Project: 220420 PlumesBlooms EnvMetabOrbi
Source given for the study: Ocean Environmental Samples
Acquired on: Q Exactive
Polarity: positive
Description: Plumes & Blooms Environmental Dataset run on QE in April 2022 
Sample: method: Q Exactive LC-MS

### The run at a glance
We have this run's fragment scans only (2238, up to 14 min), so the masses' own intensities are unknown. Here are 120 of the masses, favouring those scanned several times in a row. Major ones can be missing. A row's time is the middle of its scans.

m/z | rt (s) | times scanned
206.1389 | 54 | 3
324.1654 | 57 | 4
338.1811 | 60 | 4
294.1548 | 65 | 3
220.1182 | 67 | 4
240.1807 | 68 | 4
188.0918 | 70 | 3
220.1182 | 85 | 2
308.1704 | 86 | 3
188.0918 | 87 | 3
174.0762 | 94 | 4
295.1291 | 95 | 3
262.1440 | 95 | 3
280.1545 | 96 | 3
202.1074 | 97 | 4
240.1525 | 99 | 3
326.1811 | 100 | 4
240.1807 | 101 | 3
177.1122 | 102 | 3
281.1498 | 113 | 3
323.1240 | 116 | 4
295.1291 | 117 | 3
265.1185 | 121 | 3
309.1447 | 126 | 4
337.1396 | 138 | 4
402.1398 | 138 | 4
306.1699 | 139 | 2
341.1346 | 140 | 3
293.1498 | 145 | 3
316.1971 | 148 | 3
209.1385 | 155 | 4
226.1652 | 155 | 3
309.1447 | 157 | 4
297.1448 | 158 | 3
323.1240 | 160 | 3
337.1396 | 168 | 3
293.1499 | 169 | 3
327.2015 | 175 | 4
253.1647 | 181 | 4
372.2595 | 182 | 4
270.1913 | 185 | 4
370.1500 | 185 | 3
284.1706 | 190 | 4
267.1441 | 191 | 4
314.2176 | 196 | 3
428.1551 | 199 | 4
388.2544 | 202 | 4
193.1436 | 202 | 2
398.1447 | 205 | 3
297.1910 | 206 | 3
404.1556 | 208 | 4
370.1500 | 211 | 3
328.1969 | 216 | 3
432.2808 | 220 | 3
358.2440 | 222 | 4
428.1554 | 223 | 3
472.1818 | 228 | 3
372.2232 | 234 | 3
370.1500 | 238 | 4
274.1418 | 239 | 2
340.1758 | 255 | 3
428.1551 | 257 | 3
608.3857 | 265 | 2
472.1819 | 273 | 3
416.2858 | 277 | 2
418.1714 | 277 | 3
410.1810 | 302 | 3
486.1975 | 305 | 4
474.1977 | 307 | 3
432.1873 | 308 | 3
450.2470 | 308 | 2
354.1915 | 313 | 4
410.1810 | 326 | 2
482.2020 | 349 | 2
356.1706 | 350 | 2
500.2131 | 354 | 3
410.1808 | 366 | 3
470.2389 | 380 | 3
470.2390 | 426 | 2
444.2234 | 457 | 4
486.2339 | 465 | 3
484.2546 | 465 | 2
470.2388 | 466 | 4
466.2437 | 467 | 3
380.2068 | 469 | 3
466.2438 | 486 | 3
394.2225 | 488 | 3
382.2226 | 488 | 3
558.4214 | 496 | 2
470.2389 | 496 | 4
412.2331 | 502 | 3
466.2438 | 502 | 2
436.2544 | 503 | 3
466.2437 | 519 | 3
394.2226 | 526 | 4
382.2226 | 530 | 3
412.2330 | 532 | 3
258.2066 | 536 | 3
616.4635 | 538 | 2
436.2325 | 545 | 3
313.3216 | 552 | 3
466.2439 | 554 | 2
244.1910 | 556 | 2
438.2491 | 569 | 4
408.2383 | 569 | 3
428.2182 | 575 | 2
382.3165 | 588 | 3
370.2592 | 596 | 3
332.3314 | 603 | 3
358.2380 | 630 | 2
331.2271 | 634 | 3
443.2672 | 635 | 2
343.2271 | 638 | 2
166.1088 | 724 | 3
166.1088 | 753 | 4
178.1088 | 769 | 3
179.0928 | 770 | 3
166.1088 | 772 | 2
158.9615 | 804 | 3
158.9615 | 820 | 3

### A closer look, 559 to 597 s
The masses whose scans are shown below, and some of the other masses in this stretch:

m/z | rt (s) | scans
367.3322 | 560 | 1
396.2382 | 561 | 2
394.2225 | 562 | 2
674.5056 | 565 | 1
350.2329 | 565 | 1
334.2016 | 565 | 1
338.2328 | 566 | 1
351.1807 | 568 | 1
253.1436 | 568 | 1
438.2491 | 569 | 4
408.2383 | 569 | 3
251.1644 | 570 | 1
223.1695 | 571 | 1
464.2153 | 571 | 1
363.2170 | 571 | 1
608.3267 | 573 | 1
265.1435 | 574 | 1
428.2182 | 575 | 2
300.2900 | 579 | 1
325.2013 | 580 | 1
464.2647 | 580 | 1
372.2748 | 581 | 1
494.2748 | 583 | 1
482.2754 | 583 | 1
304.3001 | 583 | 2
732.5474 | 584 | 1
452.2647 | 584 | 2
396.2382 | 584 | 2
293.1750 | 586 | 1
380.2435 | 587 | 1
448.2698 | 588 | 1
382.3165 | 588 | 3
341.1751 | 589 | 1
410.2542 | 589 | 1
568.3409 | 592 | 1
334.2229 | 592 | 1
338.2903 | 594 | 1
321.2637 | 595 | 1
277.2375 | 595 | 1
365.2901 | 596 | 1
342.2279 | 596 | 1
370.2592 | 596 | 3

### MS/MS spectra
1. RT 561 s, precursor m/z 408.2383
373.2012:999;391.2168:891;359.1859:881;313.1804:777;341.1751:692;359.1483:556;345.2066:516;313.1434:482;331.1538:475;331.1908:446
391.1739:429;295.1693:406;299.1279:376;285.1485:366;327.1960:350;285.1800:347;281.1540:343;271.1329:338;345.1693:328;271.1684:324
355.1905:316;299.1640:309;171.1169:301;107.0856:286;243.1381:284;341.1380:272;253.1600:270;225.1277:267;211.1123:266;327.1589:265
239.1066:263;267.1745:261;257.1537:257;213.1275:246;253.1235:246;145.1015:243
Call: [M+NH4]+ of C22H30O6; a weak lead is COc1c(C(C)C)c(O)c(O)c2c1C(OC)C1OC(=O)C23CCCC(C)(C)C13 or something close to it. (p = 0.52).
Assigned peaks:
- 107.0856 C8H11+
- 145.1015 C11H13+
- 171.1169 C13H15+
- 211.1123 C15H15O+
- 213.1275 C15H17O+ (loss of C7H17NO5)
- 243.1381 C16H19O2+ (loss of C6H15NO4)
- 257.1537 C17H21O2+ (loss of C5H13NO4)
- 267.1745 C19H23O+
- 281.1540 C19H21O2+
- 295.1693 C20H23O2+
- 299.1640 C19H23O3+
- 313.1434 C19H21O4+
- 313.1804 C20H25O3+
- 327.1589 C20H23O4+
- 327.1960 C21H27O3+
- 331.1538 C19H23O5+
- 331.1908 C20H27O4+ (loss of C2H7NO2)
- 341.1751 C21H25O4+
- 345.1693 C20H25O5+
- 345.2066 C21H29O4+ (loss of CH5NO2)
- 355.1905 C22H27O4+ (loss of 2 H2O + NH3)
- 359.1859 C21H27O5+
- 373.2012 C22H29O5+ (loss of H2O + NH3)

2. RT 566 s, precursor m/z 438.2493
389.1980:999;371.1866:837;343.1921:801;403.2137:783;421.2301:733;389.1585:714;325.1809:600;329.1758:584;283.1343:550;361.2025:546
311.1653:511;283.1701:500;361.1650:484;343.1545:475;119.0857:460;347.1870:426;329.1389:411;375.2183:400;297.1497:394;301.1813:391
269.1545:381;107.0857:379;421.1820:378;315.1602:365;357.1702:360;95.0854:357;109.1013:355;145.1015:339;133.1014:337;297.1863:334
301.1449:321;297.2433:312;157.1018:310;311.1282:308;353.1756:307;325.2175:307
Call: Ion C23H36NO7+, likely [M+NH4]+ of C23H32O7; structure open.

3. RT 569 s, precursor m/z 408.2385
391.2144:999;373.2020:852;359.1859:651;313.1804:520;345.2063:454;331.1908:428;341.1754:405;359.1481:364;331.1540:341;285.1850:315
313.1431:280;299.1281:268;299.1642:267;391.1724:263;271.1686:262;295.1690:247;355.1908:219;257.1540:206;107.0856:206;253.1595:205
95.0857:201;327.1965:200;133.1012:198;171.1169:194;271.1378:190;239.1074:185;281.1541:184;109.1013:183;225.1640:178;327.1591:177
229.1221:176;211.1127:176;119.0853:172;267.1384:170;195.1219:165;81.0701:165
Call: Ion formula C22H34NO6+; adduct and structure open. (p = 1.00).
Assigned peaks:
- 81.0701 C6H9+
- 95.0857 C7H11+
- 107.0856 C8H11+
- 109.1013 C8H13+
- 119.0853 C9H11+
- 133.1012 C10H13+
- 171.1169 C13H15+
- 195.1219 C8H19O5+
- 211.1127 C15H15O+
- 225.1640 C17H21+ (loss of C5H13NO6)
- 229.1221 C15H17O2+ (loss of C7H17NO4)
- 257.1540 C17H21O2+ (loss of C5H13NO4)
- 271.1686 C18H23O2+ (loss of C4H11NO4)
- 281.1541 C19H21O2+
- 285.1850 C19H25O2+ (loss of C3H9NO4)
- 295.1690 C20H23O2+
- 299.1642 C19H23O3+
- 313.1431 C19H21O4+
- 313.1804 C20H25O3+
- 327.1591 C20H23O4+
- 327.1965 C21H27O3+
- 331.1540 C19H23O5+
- 331.1908 C20H27O4+ (loss of C2H7NO2)
- 341.1754 C21H25O4+
- 345.2063 C21H29O4+ (loss of CH5NO2)
- 355.1908 C22H27O4+ (loss of 2 H2O + NH3)
- 359.1859 C21H27O5+
- 373.2020 C22H29O5+ (loss of H2O + NH3)

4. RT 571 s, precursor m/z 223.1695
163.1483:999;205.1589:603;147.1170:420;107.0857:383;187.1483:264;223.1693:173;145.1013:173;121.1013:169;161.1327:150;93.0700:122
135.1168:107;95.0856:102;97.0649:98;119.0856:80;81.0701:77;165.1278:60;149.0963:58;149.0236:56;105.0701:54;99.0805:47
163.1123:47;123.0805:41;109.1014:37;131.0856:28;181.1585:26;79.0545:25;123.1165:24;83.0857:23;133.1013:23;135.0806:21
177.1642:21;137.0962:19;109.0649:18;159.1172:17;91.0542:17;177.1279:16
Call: Ion formula C14H23O2+; adduct and structure open. (p = 1.00).
Assigned peaks:
- 81.0701 C6H9+ (loss of C8H14O2)
- 93.0700 C7H9+ (loss of C7H14O2)
- 95.0856 C7H11+ (loss of C7H12O2)
- 97.0649 C6H9O+ (loss of C8H14O)
- 99.0805 C6H11O+ (loss of C8H12O)
- 105.0701 C8H9+ (loss of C6H14O2)
- 107.0857 C8H11+ (loss of C6H12O2)
- 119.0856 C9H11+ (loss of C5H12O2)
- 121.1013 C9H13+ (loss of C5H10O2)
- 123.0805 C8H11O+ (loss of C6H12O)
- 135.1168 C10H15+ (loss of C4H8O2)
- 145.1013 C11H13+
- 147.1170 C11H15+ (loss of C3H8O2)
- 149.0963 C10H13O+ (loss of C4H10O)
- 161.1327 C12H17+ (loss of C2H6O2)
- 163.1123 C11H15O+ (loss of C3H8O)
- 163.1483 C12H19+ (loss of C2H4O2)
- 165.1278 C11H17O+ (loss of C3H6O)
- 187.1483 C14H19+ (loss of 2 H2O)
- 205.1589 C14H21O+ (loss of H2O)
- 223.1693 C14H23O2+ precursor

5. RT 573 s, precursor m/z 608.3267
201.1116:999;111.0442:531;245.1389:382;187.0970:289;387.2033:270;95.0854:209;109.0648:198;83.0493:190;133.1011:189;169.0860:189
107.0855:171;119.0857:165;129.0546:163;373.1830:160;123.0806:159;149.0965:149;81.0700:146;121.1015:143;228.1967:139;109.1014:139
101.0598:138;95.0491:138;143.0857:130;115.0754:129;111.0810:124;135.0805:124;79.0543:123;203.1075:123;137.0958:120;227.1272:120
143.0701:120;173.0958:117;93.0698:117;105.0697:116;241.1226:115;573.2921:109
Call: Low-mass fragments fit 173.0958 C12H13O+, 149.0965 C10H13O+, 143.0857 C11H11+, 143.0701 C7H11O3+, 137.0958 C9H13O+, 135.0805 C9H11O+, 133.1011 C10H13+, 129.0546 C6H9O3+, 123.0806 C8H11O+, 121.1015 C9H13+, 119.0857 C9H11+, 115.0754 C6H11O2+, 111.0810 C7H11O+, 111.0442 C6H7O2+, 109.1014 C8H13+, 109.0648 C7H9O+, 107.0855 C8H11+, 105.0697 C8H9+, 101.0598 C5H9O2+, 95.0854 C7H11+, 95.0491 C6H7O+, 93.0698 C7H9+, 83.0493 C5H7O+, 81.0700 C6H9+, 79.0543 C6H7+.

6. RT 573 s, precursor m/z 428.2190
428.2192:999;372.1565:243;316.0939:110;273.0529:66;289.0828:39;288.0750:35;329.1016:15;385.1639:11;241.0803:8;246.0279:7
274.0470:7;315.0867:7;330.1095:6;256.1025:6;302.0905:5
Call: Precursor loses C4H8 to 372.1565. Ranked ion formulas (unconfirmed): C24H34N3S2+, score 0.61. The first would be C24H33N3S2 as [M+H]+. Assuming C24H34N3S2+: fragment formulas: 372.1565 C20H26N3S2+, 316.0939 C16H18N3S2+, 289.0828 C15H17N2S2+.

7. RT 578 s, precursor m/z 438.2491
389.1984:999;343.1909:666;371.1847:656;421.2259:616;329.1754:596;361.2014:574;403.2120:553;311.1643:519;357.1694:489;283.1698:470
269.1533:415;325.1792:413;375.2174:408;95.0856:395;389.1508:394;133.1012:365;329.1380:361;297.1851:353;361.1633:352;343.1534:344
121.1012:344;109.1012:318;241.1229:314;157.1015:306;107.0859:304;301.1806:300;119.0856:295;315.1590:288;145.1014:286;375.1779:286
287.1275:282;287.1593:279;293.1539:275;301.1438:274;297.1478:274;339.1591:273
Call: Ion C23H36NO7+, likely [M+NH4]+ of C23H32O7; structure open. (p = 0.95).
Assigned peaks:
- 95.0856 C7H11+
- 107.0859 C8H11+
- 109.1012 C8H13+
- 119.0856 C9H11+
- 121.1012 C9H13+
- 133.1012 C10H13+
- 145.1014 C11H13+
- 157.1015 C12H13+
- 293.1539 C20H21O2+
- 297.1851 C20H25O2+
- 301.1806 C19H25O3+ (loss of C4H11NO4)
- 311.1643 C20H23O3+
- 325.1792 C21H25O3+
- 329.1754 C20H25O4+
- 339.1591 C21H23O4+
- 343.1534 C20H23O5+
- 343.1909 C21H27O4+
- 357.1694 C21H25O5+
- 361.2014 C21H29O5+ (loss of C2H7NO2)
- 371.1847 C22H27O5+
- 375.2174 C22H31O5+ (loss of CH5NO2)
- 403.2120 C23H31O6+ (loss of H2O + NH3)

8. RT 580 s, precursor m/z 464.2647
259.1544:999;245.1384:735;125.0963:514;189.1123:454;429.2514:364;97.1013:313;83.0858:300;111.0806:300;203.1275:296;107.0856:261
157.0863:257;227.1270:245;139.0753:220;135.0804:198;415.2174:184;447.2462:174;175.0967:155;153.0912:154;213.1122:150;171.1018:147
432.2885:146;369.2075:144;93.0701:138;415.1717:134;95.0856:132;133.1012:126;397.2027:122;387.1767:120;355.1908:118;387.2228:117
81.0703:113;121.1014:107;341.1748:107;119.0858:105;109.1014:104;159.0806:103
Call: Ion formula C25H38NO7+; adduct and structure open. (p = 0.96).
Assigned peaks:
- 81.0703 C6H9+
- 83.0858 C6H11+
- 93.0701 C7H9+
- 95.0856 C7H11+
- 97.1013 C7H13+
- 107.0856 C8H11+
- 109.1014 C8H13+
- 111.0806 C7H11O+
- 119.0858 C9H11+
- 121.1014 C9H13+
- 125.0963 C8H13O+
- 133.1012 C10H13+
- 135.0804 C9H11O+
- 139.0753 C8H11O2+
- 153.0912 C9H13O2+
- 157.0863 C8H13O3+
- 159.0806 C11H11O+
- 171.1018 C9H15O3+
- 175.0967 C8H15O4+
- 189.1123 C9H17O4+
- 203.1275 C10H19O4+
- 213.1122 C11H17O4+
- 227.1270 C12H19O4+
- 245.1384 C12H21O5+
- 259.1544 C13H23O5+
- 355.1908 C22H27O4+
- 369.2075 C23H29O4+
- 429.2514 C25H35NO5+•

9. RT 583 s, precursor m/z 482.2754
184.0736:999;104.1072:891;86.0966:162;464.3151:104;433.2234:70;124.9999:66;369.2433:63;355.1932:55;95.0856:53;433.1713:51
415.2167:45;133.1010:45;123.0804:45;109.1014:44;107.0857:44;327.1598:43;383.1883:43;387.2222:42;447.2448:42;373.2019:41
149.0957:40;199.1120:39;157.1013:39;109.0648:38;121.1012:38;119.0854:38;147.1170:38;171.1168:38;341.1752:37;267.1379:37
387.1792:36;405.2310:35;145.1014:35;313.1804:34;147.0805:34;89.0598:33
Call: Ranked ion formulas (unconfirmed): C25H40NO8+, score 0.59. Assuming C25H40NO8+: assigned product ions: 433.2234 C24H33O7+, 373.2019 C22H29O5+, 369.2433 C24H33O3+, 149.0957 C10H13O+, 133.1010 C10H13+, 123.0804 C8H11O+, 109.1014 C8H13+, 107.0857 C8H11+, 95.0856 C7H11+.

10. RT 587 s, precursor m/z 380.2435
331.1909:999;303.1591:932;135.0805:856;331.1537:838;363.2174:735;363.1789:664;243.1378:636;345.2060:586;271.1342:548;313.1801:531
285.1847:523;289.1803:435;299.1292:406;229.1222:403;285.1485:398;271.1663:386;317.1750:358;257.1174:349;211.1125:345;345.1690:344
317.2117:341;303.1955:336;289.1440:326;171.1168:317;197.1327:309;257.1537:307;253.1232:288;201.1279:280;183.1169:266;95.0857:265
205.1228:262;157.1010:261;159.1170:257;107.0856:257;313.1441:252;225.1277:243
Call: Ion C21H34NO5+, likely [M+NH4]+ of C21H30O5; structure open. (p = 0.98).
Assigned peaks:
- 95.0857 C7H11+
- 107.0856 C8H11+
- 135.0805 C9H11O+
- 157.1010 C12H13+
- 159.1170 C12H15+
- 171.1168 C13H15+
- 183.1169 C14H15+
- 197.1327 C15H17+
- 201.1279 C14H17O+ (loss of C7H17NO4)
- 205.1228 C13H17O2+ (loss of C8H17NO3)
- 285.1485 C18H21O3+
- 285.1847 C19H25O2+
- 289.1803 C18H25O3+ (loss of C3H9NO2)
- 303.1591 C18H23O4+
- 303.1955 C19H27O3+ (loss of C2H7NO2)
- 313.1801 C20H25O3+
- 317.1750 C19H25O4+
- 317.2117 C20H29O3+ (loss of CH5NO2)
- 331.1909 C20H27O4+
- 345.2060 C21H29O4+ (loss of H2O + NH3)
- 363.2174 C21H31O5+ (loss of NH3)

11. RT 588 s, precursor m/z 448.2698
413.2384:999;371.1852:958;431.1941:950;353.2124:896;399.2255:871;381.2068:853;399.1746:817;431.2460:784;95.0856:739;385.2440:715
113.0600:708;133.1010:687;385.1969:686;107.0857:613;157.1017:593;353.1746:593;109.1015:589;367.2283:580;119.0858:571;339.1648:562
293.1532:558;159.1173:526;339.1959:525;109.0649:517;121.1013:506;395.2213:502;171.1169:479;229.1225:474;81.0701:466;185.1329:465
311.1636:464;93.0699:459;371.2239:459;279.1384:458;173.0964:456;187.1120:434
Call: Ion formula probably C25H38NO6+. (p = 0.81).
Assigned peaks:
- 81.0701 C6H9+
- 93.0699 C7H9+
- 95.0856 C7H11+
- 107.0857 C8H11+
- 109.0649 C7H9O+
- 109.1015 C8H13+
- 113.0600 C6H9O2+
- 119.0858 C9H11+
- 121.1013 C9H13+
- 133.1010 C10H13+
- 157.1017 C12H13+
- 159.1173 C12H15+
- 171.1169 C13H15+
- 173.0964 C12H13O+
- 185.1329 C14H17+
- 187.1120 C13H15O+
- 229.1225 C15H17O2+
- 339.1959 C22H27O3+
- 353.1746 C22H25O4+
- 353.2124 C23H29O3+
- 367.2283 C24H31O3+
- 371.1852 C22H27O5+
- 381.2068 C24H29O4+
- 395.2213 C25H31O4+ (loss of 2 H2O + NH3)

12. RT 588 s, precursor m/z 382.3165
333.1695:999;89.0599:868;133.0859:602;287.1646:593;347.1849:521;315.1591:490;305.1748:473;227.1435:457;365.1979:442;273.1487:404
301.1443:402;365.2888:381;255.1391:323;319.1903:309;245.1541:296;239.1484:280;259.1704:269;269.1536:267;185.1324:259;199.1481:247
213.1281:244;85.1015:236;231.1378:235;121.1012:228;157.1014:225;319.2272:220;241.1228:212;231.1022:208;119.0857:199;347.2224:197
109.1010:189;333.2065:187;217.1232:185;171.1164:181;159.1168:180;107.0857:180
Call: Ion C19H44NO6+, likely [M+NH4]+ of C19H40O6; structure open. Some main peaks are unassigned, so the spectrum may be mixed.

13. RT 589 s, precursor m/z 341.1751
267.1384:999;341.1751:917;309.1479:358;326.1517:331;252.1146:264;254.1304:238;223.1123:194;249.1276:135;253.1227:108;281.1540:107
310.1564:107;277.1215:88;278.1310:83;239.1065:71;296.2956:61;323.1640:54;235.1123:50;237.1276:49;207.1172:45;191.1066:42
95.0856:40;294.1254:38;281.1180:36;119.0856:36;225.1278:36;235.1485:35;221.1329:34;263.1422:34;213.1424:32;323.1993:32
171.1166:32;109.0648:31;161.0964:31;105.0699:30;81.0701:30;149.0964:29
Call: Ion formula C21H25O4+; adduct and structure open. (p = 0.99).
Assigned peaks:
- 191.1066 C12H15O2+ (loss of C9H10O2)
- 207.1172 C16H15+ (loss of C5H10O4)
- 223.1123 C16H15O+ (loss of C5H10O3)
- 235.1123 C17H15O+ (loss of C4H10O3)
- 237.1276 C17H17O+ (loss of C4H8O3)
- 239.1065 C16H15O2+ (loss of C5H10O2)
- 249.1276 C18H17O+ (loss of C3H8O3)
- 252.1146 C17H16O2+•
- 253.1227 C17H17O2+ (loss of C4H8O2)
- 254.1304 C17H18O2+•
- 267.1384 C18H19O2+ (loss of C3H6O2)
- 281.1540 C19H21O2+ (loss of C2H4O2)
- 309.1479 C20H21O3+ (loss of CH4O)
- 310.1564 C20H22O3+•
- 323.1640 C21H23O3+ (loss of H2O)
- 326.1517 C20H22O4+•
- 341.1751 C21H25O4+ precursor

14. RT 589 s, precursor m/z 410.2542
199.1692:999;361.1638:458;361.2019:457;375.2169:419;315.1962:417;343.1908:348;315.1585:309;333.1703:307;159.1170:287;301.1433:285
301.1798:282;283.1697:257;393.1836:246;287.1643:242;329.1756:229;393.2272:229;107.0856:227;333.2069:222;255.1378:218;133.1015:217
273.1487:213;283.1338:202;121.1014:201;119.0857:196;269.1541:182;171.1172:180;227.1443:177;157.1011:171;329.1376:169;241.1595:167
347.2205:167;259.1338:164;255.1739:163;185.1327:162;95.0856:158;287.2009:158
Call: Ion C22H36NO6+, likely [M+NH4]+ of C22H32O6; structure open. (p = 0.95).
Assigned peaks:
- 95.0856 C7H11+
- 107.0856 C8H11+
- 119.0857 C9H11+
- 121.1014 C9H13+
- 133.1015 C10H13+
- 157.1011 C12H13+
- 159.1170 C12H15+
- 171.1172 C13H15+
- 185.1327 C14H17+
- 199.1692 C12H23O2+
- 283.1697 C19H23O2+
- 287.2009 C19H27O2+ (loss of C3H9NO4)
- 301.1798 C19H25O3+
- 315.1585 C19H23O4+
- 315.1962 C20H27O3+
- 329.1756 C20H25O4+
- 333.1703 C19H25O5+
- 333.2069 C20H29O4+ (loss of C2H7NO2)
- 343.1908 C21H27O4+
- 361.2019 C21H29O5+
- 375.2169 C22H31O5+ (loss of H2O + NH3)
- 393.2272 C22H33O6+ (loss of NH3)

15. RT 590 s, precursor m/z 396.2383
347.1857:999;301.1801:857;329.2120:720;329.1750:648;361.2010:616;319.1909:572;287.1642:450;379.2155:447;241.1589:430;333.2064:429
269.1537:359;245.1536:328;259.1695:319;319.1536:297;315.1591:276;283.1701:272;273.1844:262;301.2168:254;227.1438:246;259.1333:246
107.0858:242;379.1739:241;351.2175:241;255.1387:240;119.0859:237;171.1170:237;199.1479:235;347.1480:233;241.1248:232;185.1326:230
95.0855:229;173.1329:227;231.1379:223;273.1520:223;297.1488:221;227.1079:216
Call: Ion C21H34NO6+, likely [M+NH4]+ of C21H30O6; structure open. (p = 0.98).
Assigned peaks:
- 95.0855 C7H11+
- 107.0858 C8H11+
- 119.0859 C9H11+
- 171.1170 C13H15+
- 173.1329 C13H17+
- 185.1326 C14H17+
- 199.1479 C15H19+ (loss of C6H15NO6)
- 231.1379 C15H19O2+ (loss of C6H15NO4)
- 245.1536 C16H21O2+ (loss of C5H13NO4)
- 259.1695 C17H23O2+ (loss of C4H11NO4)
- 269.1537 C18H21O2+
- 273.1844 C18H25O2+ (loss of C3H9NO4)
- 283.1701 C19H23O2+
- 287.1642 C18H23O3+
- 297.1488 C19H21O3+
- 301.1801 C19H25O3+
- 301.2168 C20H29O2+ (loss of CH5NO4)
- 315.1591 C19H23O4+
- 319.1536 C18H23O5+
- 319.1909 C19H27O4+ (loss of C2H7NO2)
- 329.1750 C20H25O4+
- 333.2064 C20H29O4+ (loss of CH5NO2)
- 347.1857 C20H27O5+
- 351.2175 C20H31O5+ (loss of CH3NO)
- 361.2010 C21H29O5+ (loss of H2O + NH3)

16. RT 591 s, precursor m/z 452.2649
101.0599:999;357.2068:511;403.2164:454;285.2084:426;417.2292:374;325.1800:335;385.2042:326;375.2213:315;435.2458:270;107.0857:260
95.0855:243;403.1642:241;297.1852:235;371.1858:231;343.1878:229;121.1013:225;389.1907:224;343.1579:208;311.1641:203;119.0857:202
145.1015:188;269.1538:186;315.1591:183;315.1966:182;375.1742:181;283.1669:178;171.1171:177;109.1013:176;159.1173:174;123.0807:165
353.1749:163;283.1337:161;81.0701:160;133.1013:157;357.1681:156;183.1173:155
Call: Ion formula C24H38NO7+; adduct and structure open. (p = 1.00).
Assigned peaks:
- 81.0701 C6H9+
- 95.0855 C7H11+
- 101.0599 C5H9O2+
- 107.0857 C8H11+
- 109.1013 C8H13+
- 119.0857 C9H11+
- 121.1013 C9H13+
- 123.0807 C8H11O+
- 133.1013 C10H13+
- 145.1015 C11H13+
- 159.1173 C12H15+
- 171.1171 C13H15+
- 183.1173 C14H15+
- 285.2084 C19H27NO+•
- 315.1966 C20H27O3+ (loss of C4H11NO4)
- 325.1800 C21H25O3+
- 353.1749 C22H25O4+
- 357.2068 C22H29O4+
- 371.1858 C22H27O5+

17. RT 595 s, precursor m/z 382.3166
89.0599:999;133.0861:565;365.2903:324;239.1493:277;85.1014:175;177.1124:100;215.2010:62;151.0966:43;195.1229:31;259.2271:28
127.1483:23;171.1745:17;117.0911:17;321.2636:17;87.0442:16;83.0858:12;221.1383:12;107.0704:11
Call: Ion C19H44NO6+, likely [M+NH4]+ of C19H40O6; structure open. (p = 1.00). Likely class: Organooxygen compounds.
Assigned peaks:
- 85.1014 C6H13+
- 89.0599 C4H9O2+
- 133.0861 C6H13O3+
- 151.0966 C6H15O4+
- 177.1124 C8H17O4+
- 239.1493 C10H23O6+ (loss of C9H21N)
- 365.2903 C19H41O6+ (loss of NH3)

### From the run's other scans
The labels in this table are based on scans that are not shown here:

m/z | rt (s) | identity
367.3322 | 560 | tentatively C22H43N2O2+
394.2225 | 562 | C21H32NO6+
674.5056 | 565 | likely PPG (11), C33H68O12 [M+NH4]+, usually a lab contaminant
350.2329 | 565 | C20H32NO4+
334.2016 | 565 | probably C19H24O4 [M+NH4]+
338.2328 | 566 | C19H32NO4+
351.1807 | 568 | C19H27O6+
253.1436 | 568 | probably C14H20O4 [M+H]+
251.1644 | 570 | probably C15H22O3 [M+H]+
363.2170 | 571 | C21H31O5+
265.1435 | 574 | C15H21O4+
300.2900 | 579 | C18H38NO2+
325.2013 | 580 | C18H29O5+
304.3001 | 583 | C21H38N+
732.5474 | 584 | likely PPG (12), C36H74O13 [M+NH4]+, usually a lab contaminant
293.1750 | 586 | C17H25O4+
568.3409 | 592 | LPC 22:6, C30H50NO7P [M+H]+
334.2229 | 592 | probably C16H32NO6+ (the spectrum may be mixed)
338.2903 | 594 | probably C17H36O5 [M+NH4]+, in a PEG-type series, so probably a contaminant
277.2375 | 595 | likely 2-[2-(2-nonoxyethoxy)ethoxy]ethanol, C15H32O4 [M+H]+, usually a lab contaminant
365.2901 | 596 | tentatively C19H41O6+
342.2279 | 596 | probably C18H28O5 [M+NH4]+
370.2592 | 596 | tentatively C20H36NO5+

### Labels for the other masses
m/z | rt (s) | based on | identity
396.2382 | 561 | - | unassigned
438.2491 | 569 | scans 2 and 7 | probably C23H32O7 [M+NH4]+
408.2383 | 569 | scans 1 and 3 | tentatively COc1c(C(C)C)c(O)c(O)c2c1C(OC)C1OC(=O)C23CCCC(C)(C)C13 or an isomer, C22H30O6 [M+NH4]+
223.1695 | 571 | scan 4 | C14H23O2+
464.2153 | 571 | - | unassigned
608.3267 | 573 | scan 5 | unassigned
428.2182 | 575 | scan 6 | unassigned
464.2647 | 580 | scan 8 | C25H38NO7+
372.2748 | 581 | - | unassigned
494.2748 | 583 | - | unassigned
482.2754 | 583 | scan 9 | unassigned
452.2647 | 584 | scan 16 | C24H38NO7+
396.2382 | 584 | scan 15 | probably C21H30O6 [M+NH4]+
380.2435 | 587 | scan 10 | probably C21H30O5 [M+NH4]+
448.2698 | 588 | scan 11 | tentatively C25H38NO6+
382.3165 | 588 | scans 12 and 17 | probably C19H40O6 [M+NH4]+ (the spectrum may be mixed), in a PEG-type series, so probably a contaminant
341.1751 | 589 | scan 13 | C21H25O4+
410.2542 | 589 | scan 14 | probably C22H32O6 [M+NH4]+
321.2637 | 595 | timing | probably [M+H]+ of the molecule that gives 338.2903 (C17H36O5), in a PEG-type series, so probably a contaminant

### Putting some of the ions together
- At 594 s, 2 masses probably come from one molecule, C17H36O5, in a PEG-type series, so probably a contaminant: 338.2903 [M+NH4]+ and 321.2637 [M+H]+.